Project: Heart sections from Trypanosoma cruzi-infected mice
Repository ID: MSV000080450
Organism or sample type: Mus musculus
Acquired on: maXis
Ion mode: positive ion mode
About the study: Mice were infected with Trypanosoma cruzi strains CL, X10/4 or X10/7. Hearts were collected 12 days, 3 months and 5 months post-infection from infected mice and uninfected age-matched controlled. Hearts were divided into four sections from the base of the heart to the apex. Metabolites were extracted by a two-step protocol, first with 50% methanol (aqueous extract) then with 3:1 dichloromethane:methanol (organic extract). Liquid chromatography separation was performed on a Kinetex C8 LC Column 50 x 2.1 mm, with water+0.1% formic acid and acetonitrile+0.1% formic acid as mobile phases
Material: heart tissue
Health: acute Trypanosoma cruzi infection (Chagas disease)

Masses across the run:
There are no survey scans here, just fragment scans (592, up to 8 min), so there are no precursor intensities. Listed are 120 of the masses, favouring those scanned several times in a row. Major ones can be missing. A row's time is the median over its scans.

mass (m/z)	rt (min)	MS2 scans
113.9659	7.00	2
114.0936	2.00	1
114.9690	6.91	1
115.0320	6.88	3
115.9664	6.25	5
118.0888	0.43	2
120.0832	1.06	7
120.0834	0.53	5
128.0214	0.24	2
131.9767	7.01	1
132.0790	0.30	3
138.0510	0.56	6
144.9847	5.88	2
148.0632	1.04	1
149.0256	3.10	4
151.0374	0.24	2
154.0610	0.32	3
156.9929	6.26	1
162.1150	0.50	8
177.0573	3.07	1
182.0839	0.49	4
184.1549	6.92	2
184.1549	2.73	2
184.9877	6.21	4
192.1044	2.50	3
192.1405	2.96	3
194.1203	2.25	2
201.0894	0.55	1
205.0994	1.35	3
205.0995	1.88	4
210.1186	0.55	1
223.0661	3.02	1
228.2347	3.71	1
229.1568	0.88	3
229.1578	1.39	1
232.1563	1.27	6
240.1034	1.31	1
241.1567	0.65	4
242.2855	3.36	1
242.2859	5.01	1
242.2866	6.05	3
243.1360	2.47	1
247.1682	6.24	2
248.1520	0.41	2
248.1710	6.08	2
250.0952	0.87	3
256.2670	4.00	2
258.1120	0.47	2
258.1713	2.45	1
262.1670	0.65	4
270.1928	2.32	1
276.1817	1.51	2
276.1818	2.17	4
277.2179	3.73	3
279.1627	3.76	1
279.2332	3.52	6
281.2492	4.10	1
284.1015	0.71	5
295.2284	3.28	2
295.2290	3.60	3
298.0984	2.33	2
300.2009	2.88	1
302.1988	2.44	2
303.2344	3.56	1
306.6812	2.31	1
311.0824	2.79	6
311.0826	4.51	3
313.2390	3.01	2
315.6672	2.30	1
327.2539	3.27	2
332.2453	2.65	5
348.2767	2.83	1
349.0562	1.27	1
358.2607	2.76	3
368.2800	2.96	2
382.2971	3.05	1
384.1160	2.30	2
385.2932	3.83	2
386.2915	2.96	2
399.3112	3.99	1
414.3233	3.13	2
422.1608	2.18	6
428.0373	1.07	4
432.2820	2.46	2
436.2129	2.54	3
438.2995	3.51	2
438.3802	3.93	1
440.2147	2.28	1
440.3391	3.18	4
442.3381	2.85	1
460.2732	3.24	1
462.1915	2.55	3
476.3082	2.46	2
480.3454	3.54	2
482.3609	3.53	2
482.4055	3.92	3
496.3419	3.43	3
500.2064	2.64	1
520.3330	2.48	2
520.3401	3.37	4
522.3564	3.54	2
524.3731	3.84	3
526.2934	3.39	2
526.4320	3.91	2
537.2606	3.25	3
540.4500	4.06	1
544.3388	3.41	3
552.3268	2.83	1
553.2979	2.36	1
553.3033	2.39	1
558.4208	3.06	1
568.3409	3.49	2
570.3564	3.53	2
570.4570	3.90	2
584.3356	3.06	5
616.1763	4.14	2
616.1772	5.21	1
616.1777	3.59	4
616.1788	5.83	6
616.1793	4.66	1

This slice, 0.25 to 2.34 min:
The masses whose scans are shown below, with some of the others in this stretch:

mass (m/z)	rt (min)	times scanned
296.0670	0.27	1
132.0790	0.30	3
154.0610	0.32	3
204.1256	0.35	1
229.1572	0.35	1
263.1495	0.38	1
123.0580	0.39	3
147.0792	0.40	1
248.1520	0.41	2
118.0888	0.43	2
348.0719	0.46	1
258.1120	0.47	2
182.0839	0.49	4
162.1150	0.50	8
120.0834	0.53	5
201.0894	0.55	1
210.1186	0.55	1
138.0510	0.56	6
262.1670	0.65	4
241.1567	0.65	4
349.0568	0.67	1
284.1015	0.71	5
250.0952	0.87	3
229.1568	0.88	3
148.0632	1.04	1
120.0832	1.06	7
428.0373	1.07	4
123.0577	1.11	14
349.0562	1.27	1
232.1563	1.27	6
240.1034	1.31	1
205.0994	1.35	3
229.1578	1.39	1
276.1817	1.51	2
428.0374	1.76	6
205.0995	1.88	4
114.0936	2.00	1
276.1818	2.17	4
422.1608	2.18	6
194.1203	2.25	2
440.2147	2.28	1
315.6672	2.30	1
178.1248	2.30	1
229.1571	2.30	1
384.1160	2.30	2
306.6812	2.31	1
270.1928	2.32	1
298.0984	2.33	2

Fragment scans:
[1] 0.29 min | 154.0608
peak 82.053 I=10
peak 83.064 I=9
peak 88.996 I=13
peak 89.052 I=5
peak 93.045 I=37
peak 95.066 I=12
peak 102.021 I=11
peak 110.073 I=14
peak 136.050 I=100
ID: Ion C6H8N3O2+, likely [M+H]+ of C6H7N3O2; structure open.
Chance of each structure for C6H7N3O2 [M+H]+: pyrazin-2-ylmethylcarbamic acid, O=C(O)NCc1cnccn1: 17%; 2-(1H-imidazol-5-yl)ethenylcarbamic acid, O=C(O)NC=Cc1cnc[nH]1: 3%; not listed: 80%
Annotated peaks: 93.045 C5H5N2+ loss of CH3NO2; 110.073 C5H8N3+ loss of CO2; 136.050 C6H6N3O+ loss of H2O

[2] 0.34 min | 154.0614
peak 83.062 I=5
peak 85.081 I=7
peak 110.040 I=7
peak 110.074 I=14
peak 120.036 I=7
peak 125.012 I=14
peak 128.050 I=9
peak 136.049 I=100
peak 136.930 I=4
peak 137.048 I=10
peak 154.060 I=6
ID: Ion C6H8N3O2+, likely [M+H]+ of C6H7N3O2; structure open. This scan alone may not settle the call.
Annotated peaks: 83.062 C4H7N2+ loss of C2HNO2; 136.049 C6H6N3O+ loss of H2O; 154.060 precursor

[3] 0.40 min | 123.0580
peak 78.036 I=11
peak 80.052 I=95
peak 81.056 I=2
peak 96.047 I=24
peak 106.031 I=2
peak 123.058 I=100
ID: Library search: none. No confident formula. Precursor loses HCN to 96.047, HNCO to 80.052, CH3NO to 78.036.

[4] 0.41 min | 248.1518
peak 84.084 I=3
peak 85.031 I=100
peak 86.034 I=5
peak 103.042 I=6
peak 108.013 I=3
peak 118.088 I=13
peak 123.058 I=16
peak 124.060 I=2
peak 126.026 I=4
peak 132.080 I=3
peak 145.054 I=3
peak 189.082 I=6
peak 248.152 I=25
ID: Ion formula probably C11H22NO5+. This scan alone may not settle the call. Much of the strong signal is not assigned to this ion.

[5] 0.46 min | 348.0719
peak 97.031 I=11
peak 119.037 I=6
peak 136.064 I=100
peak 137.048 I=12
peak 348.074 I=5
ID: Likely adenosine 5'-monophosphate, Nc1ncnc2c1ncn2C1OC(COP(=O)(O)O)C(O)C1O (C10H14N5O7P, [M+H]+). Class: Purine nucleotides.
Chance of each structure for C10H14N5O7P [M+H]+: adenosine 5'-monophosphate, Nc1ncnc2c1ncn2C1OC(COP(=O)(O)O)C(O)C1O: 81%; 3'-AMP, Nc1ncnc2c1ncn2C1OC(CO)C(OP(=O)(O)O)C1O: 3%; not listed: 16%

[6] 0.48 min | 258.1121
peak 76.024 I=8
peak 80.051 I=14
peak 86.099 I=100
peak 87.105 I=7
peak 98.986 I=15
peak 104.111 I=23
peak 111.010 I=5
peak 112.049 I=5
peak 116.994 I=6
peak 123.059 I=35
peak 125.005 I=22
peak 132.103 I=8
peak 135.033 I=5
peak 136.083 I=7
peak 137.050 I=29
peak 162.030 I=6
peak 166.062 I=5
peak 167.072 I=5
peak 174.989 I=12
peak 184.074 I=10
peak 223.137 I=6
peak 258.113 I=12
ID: Ion formula C8H21NO6P+; adduct and structure open. This scan alone may not settle the call. Much of the strong signal is not assigned to this ion.

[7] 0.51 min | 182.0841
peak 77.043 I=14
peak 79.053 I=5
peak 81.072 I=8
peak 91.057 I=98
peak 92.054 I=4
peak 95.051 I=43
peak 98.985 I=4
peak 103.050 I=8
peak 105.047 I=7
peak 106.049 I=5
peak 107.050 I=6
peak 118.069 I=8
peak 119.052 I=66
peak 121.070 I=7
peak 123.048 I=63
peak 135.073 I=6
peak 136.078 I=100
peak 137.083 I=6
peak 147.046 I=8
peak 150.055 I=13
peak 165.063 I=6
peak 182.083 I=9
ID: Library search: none. Ranked ion formulas (unconfirmed): C6H16NO3S+, score 0.78. The first would be C6H15NO3S as [M+H]+. Assuming C6H16NO3S+: fragment formulas: 147.046 C6H11O2S+, 136.078 C5H14NOS+, 123.048 C4H11O2S+, 119.052 C5H11OS+, 118.069 C5H12NS+, 106.049 C3H8NO3+, 92.054 C3H10NS+, 91.057 C4H11S+, 79.053 C6H7+, 77.043 C3H9S+. Precursor loses CH2O2 to 136.078.

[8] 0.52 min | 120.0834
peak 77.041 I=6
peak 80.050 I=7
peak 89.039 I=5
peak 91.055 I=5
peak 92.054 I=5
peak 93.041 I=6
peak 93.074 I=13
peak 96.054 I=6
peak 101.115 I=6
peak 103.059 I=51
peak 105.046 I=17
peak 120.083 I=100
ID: Ion formula probably C5H14NS+. The call may need more than this one scan.

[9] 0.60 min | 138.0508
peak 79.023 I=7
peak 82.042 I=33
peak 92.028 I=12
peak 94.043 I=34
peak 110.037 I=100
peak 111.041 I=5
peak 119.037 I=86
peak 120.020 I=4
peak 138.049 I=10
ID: Ion formula probably C2H8N3O4+. Possibly formed in the source. Much of the strong signal is not assigned to this ion.

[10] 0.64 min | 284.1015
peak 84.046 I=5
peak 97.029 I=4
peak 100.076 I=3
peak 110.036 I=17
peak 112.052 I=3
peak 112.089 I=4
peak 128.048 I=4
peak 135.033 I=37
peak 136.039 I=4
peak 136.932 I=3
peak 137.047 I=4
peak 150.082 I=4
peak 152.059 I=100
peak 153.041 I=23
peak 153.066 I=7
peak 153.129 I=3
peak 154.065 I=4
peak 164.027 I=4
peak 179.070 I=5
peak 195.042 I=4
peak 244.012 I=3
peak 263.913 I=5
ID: Ion C10H14N5O5+, likely [M+H]+ of C10H13N5O5; structure open. Class: Purine nucleosides.
Chance of each structure for C10H13N5O5 [M+H]+: Guanosine, Nc1nc2c(ncn2C2OC(CO)C(O)C2O)c(=O)[nH]1: 41%; not listed: 59%
Annotated peaks: 84.046 C4H6NO+; 110.036 C4H4N3O+ loss of C6H10N2O4; 136.039 C7H6NO2+ loss of C3H8N4O3; 153.041 C5H5N4O2+ loss of C5H9NO3; 153.066 C7H9N2O2+ loss of C3H5N3O3

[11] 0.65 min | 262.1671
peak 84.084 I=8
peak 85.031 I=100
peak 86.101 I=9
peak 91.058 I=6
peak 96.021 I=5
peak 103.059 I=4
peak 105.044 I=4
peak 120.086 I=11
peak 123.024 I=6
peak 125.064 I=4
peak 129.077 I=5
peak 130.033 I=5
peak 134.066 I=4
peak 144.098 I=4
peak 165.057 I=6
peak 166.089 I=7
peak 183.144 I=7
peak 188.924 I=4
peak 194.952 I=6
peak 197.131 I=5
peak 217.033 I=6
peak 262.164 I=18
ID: Ion formula C12H24NO5+; adduct and structure open. This scan alone may not settle the call. Much of the strong signal is not assigned to this ion.

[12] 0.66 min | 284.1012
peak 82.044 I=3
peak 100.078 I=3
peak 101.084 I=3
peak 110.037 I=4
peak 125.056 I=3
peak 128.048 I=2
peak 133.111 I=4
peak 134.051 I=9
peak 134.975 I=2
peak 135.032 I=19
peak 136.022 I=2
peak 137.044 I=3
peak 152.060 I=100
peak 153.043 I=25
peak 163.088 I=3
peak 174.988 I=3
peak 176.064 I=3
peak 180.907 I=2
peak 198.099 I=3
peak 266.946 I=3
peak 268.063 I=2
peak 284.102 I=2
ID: Ion formula C10H14N5O5+; adduct and structure open. This scan alone may not settle the call. Much of the strong signal is not assigned to this ion.

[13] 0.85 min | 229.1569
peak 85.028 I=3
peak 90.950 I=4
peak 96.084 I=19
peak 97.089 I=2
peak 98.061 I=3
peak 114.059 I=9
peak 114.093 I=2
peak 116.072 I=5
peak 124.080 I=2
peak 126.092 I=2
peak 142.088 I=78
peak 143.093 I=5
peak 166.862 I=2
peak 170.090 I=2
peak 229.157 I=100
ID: Ion formula probably C11H21N2O3+. This scan alone may not settle the call.

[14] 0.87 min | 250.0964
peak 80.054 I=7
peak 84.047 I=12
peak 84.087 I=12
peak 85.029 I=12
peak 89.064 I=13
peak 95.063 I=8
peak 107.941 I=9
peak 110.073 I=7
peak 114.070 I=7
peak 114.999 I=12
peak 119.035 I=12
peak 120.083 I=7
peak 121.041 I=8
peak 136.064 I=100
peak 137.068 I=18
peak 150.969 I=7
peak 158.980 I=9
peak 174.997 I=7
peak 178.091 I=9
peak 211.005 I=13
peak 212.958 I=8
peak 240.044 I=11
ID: Ion C10H12N5O3+, likely [M+H]+ of C10H11N5O3; structure open. This scan alone may not settle the call.
Annotated peaks: 85.029 C4H5O2+ loss of C6H7N5O; 119.035 C5H3N4+ loss of C5H9NO3; 121.041 C6H5N2O+ loss of C4H7N3O2

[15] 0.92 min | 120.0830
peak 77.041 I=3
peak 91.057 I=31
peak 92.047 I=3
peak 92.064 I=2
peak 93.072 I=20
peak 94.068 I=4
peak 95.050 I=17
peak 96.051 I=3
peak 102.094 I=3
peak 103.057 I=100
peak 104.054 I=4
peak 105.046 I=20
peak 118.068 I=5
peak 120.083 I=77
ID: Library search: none. No confident formula. Precursor loses NH3 to 103.057, HCN to 93.072.

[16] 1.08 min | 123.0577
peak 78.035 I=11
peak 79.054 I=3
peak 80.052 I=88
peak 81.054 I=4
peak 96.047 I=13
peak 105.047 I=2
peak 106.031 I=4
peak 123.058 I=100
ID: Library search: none. No confident formula. Precursor loses HCN to 96.047, HNCO to 80.052. Fragments with one fitting formula: 78.035 C5H4N+.

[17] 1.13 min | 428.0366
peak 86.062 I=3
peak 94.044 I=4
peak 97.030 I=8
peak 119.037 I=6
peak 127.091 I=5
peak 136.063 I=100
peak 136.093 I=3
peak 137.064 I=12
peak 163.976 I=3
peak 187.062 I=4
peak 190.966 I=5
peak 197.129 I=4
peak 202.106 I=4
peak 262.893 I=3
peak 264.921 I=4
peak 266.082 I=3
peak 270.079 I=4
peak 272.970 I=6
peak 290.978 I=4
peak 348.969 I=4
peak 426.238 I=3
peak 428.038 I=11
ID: [M+H]+ of C10H15N5O10P2: Adenosine 3',5'-diphosphate, Nc1ncnc2c1ncn2C1OC(COP(=O)(O)O)C(OP(=O)(O)O)C1O, or an isomer much like it. Class: Purine nucleotides.
Chance of each structure for C10H15N5O10P2 [M+H]+: Adenosine 3',5'-diphosphate, Nc1ncnc2c1ncn2C1OC(COP(=O)(O)O)C(OP(=O)(O)O)C1O: 48%; adenosine-2'-5'-diphosphate, Nc1ncnc2c1ncn2C1OC(COP(=O)(O)O)C(O)C1OP(=O)(O)O: 19%; Adenosine 5'-diphosphate, Nc1ncnc2c1ncn2C1OC(COP(=O)(O)OP(=O)(O)O)C(O)C1O: 10%; Nc1ncnc2c1ncn2C1(P(=O)(O)OP(=O)(O)O)OC(CO)C(O)C1O: 3%; not listed: 20%

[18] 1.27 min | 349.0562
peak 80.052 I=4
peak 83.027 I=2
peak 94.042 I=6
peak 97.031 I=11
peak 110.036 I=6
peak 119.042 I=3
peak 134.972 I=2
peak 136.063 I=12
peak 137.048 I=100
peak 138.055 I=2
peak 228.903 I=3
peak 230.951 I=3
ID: Likely Inosine-5'-monophosphate, O=c1nc[nH]c2c1ncn2C1OC(COP(=O)(O)O)C(O)C1O (C10H13N4O8P, [M+H]+).
Chance of each structure for C10H13N4O8P [M+H]+: Inosine-5'-monophosphate, O=c1nc[nH]c2c1ncn2C1OC(COP(=O)(O)O)C(O)C1O: 84%; not listed: 16%

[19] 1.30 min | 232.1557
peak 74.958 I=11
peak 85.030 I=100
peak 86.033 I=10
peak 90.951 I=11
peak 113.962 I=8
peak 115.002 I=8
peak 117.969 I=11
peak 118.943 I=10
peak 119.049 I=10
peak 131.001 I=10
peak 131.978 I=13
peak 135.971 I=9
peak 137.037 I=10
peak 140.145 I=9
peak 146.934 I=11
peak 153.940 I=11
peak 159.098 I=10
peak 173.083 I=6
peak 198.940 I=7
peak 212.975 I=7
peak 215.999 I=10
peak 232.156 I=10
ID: Ion formula probably C11H22NO4+.
Annotated peaks: 85.030 C4H5O2+ loss of C7H17NO2; 115.002 C4H3O4+; 119.049 C8H7O+; 173.083 C8H13O4+ loss of C3H9N; 232.156 precursor

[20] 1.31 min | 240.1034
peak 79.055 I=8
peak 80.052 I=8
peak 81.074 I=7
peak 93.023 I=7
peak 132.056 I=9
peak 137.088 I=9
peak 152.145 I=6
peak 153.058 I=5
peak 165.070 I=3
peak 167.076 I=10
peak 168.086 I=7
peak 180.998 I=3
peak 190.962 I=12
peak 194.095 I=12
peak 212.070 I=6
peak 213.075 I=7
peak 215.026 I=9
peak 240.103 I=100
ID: Ion formula probably C15H14NO2+. This scan alone may not settle the call.

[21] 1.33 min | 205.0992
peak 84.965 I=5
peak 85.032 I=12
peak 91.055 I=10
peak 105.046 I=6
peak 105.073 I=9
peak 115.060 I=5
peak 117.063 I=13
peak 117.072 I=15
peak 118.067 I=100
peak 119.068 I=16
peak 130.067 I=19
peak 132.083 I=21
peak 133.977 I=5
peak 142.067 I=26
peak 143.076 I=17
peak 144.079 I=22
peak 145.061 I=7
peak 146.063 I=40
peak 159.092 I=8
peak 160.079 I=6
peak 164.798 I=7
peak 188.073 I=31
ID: Ion formula C11H13N2O2+; adduct and structure open. This scan alone may not settle the call. Much of the strong signal is not assigned to this ion.

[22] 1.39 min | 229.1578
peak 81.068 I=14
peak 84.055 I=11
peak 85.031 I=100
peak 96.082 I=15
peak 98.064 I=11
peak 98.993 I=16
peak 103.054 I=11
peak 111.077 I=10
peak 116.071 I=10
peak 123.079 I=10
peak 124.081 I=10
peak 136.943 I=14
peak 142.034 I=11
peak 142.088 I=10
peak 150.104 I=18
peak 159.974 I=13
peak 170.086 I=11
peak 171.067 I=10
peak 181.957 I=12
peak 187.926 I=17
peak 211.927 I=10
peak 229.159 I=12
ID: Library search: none. No confident formula. Fragments with one fitting formula: 142.088 C7H12NO2+, 96.082 C6H10N+.

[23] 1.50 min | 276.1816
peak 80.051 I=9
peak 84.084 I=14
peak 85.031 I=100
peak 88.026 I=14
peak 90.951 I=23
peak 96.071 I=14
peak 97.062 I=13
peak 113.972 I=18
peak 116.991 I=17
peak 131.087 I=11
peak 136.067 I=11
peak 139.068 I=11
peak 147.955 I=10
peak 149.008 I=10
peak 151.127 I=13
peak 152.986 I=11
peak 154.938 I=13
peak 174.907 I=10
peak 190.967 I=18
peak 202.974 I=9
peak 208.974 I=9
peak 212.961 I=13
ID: Ion formula probably C13H26NO5+. This scan alone may not settle the call. Much of the strong signal is not assigned to this ion.

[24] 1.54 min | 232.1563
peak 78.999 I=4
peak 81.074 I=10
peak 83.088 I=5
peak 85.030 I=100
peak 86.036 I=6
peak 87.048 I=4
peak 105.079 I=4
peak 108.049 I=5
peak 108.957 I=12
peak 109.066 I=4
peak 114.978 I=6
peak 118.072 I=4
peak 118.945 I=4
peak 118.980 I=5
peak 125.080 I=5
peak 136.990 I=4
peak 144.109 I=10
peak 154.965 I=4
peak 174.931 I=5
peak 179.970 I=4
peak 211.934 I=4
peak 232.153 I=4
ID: Ion formula C11H22NO4+; adduct and structure open. This scan alone may not settle the call. Much of the strong signal is not assigned to this ion.

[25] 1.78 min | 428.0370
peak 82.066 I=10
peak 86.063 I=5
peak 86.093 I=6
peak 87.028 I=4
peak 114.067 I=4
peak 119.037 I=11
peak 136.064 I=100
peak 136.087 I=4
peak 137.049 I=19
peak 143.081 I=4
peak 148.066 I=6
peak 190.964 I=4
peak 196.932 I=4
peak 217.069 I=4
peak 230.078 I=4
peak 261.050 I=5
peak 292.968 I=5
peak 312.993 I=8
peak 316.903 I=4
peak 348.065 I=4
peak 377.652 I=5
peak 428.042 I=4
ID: Likely Adenosine 5'-diphosphate, Nc1ncnc2c1ncn2C1OC(COP(=O)(O)OP(=O)(O)O)C(O)C1O or a close isomer (C10H15N5O10P2, [M+H]+). Class: Purine nucleotides.
Chance of each structure for C10H15N5O10P2 [M+H]+: Adenosine 5'-diphosphate, Nc1ncnc2c1ncn2C1OC(COP(=O)(O)OP(=O)(O)O)C(O)C1O: 22%; Adenosine 3',5'-diphosphate, Nc1ncnc2c1ncn2C1OC(COP(=O)(O)O)C(OP(=O)(O)O)C1O: 5%; Nc1ncnc2c1ncn2C1OC(COP(=O)(O)O)C(O)(P(=O)(O)O)C1O: 4%; Nc1ncnc2c1ncn2C1(P(=O)(O)OP(=O)(O)O)OC(CO)C(O)C1O: 3%; not listed: 66%
Annotated peaks: 82.066 C5H8N+

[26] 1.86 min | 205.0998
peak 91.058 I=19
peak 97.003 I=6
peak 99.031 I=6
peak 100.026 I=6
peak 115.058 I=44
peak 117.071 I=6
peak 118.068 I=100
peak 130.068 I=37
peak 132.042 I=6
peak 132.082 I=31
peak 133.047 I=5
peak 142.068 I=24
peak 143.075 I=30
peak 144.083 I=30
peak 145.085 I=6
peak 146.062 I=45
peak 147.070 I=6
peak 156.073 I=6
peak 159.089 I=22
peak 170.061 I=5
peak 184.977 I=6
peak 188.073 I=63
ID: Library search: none. Ranked ion formulas (unconfirmed): C8H17N2O2S+, score 0.20. Precursor loses NH3 to 188.073, C2H5NO2 to 130.068. Fragments with one fitting formula: 132.082 C9H10N+.

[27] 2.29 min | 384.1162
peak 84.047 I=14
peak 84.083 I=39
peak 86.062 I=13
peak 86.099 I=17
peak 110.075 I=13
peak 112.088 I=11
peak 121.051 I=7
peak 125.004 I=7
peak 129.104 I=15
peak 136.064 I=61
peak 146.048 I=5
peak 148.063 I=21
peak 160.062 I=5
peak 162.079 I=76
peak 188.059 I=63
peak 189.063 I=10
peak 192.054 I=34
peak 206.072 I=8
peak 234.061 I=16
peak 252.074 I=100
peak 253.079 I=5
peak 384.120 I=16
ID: Level 3: C14H17N5O8 | [M+H]+ | S-N6-succinyladenosine or isomer | C1(n2cnc3c(NC(CC(=O)O)C(=O)O)ncnc32)OC(CO)C(O)C1O. (Purine nucleosides).
Annotated peaks: 148.063 C6H6N5+; 206.072 C13H8N3+; 252.074 C9H10N5O4+ loss of C5H8O4; 384.120 precursor

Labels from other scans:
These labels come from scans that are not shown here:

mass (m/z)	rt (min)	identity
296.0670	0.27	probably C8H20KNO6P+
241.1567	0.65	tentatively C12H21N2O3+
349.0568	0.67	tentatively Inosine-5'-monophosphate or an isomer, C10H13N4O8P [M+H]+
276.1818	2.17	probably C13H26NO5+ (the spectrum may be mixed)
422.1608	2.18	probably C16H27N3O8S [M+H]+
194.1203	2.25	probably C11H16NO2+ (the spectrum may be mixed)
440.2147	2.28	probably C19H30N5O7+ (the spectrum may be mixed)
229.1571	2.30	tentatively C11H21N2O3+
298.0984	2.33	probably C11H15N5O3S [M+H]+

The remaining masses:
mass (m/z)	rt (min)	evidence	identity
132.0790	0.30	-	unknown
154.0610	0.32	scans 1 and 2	probably C6H7N3O2 [M+H]+
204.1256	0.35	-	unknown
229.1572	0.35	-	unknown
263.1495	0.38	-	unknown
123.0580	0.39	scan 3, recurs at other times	unknown (perhaps background, or a peak's tail)
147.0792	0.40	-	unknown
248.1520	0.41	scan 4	tentatively C11H22NO5+ (the spectrum may be mixed)
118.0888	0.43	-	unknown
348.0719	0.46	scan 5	likely adenosine 5'-monophosphate, C10H14N5O7P [M+H]+
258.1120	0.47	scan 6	probably C8H21NO6P+ (the spectrum may be mixed)
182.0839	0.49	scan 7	unknown
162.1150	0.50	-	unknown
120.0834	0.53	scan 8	tentatively C5H14NS+
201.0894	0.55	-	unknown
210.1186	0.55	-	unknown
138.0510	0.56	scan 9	tentatively C2H8N3O4+ (the spectrum may be mixed)
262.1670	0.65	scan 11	probably C12H24NO5+ (the spectrum may be mixed)
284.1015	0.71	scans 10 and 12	probably C10H13N5O5 [M+H]+
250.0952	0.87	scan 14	probably C10H11N5O3 [M+H]+
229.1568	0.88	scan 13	tentatively C11H21N2O3+
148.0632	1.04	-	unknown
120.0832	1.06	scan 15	unknown
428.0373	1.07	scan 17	Adenosine 3',5'-diphosphate or an isomer, C10H15N5O10P2 [M+H]+
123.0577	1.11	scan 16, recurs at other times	unknown (perhaps background, or a peak's tail)
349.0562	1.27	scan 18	likely Inosine-5'-monophosphate, C10H13N4O8P [M+H]+
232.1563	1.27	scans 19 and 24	tentatively C11H22NO4+
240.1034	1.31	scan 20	tentatively C15H14NO2+
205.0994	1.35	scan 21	probably C11H13N2O2+ (the spectrum may be mixed)
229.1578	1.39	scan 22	unknown
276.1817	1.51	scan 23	tentatively C13H26NO5+ (the spectrum may be mixed)
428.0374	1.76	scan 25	likely Adenosine 5'-diphosphate or an isomer, C10H15N5O10P2 [M+H]+
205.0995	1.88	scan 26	unknown
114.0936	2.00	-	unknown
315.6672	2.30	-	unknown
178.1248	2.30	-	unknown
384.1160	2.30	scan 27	tentatively S-N6-succinyladenosine or an isomer, C14H17N5O8 [M+H]+
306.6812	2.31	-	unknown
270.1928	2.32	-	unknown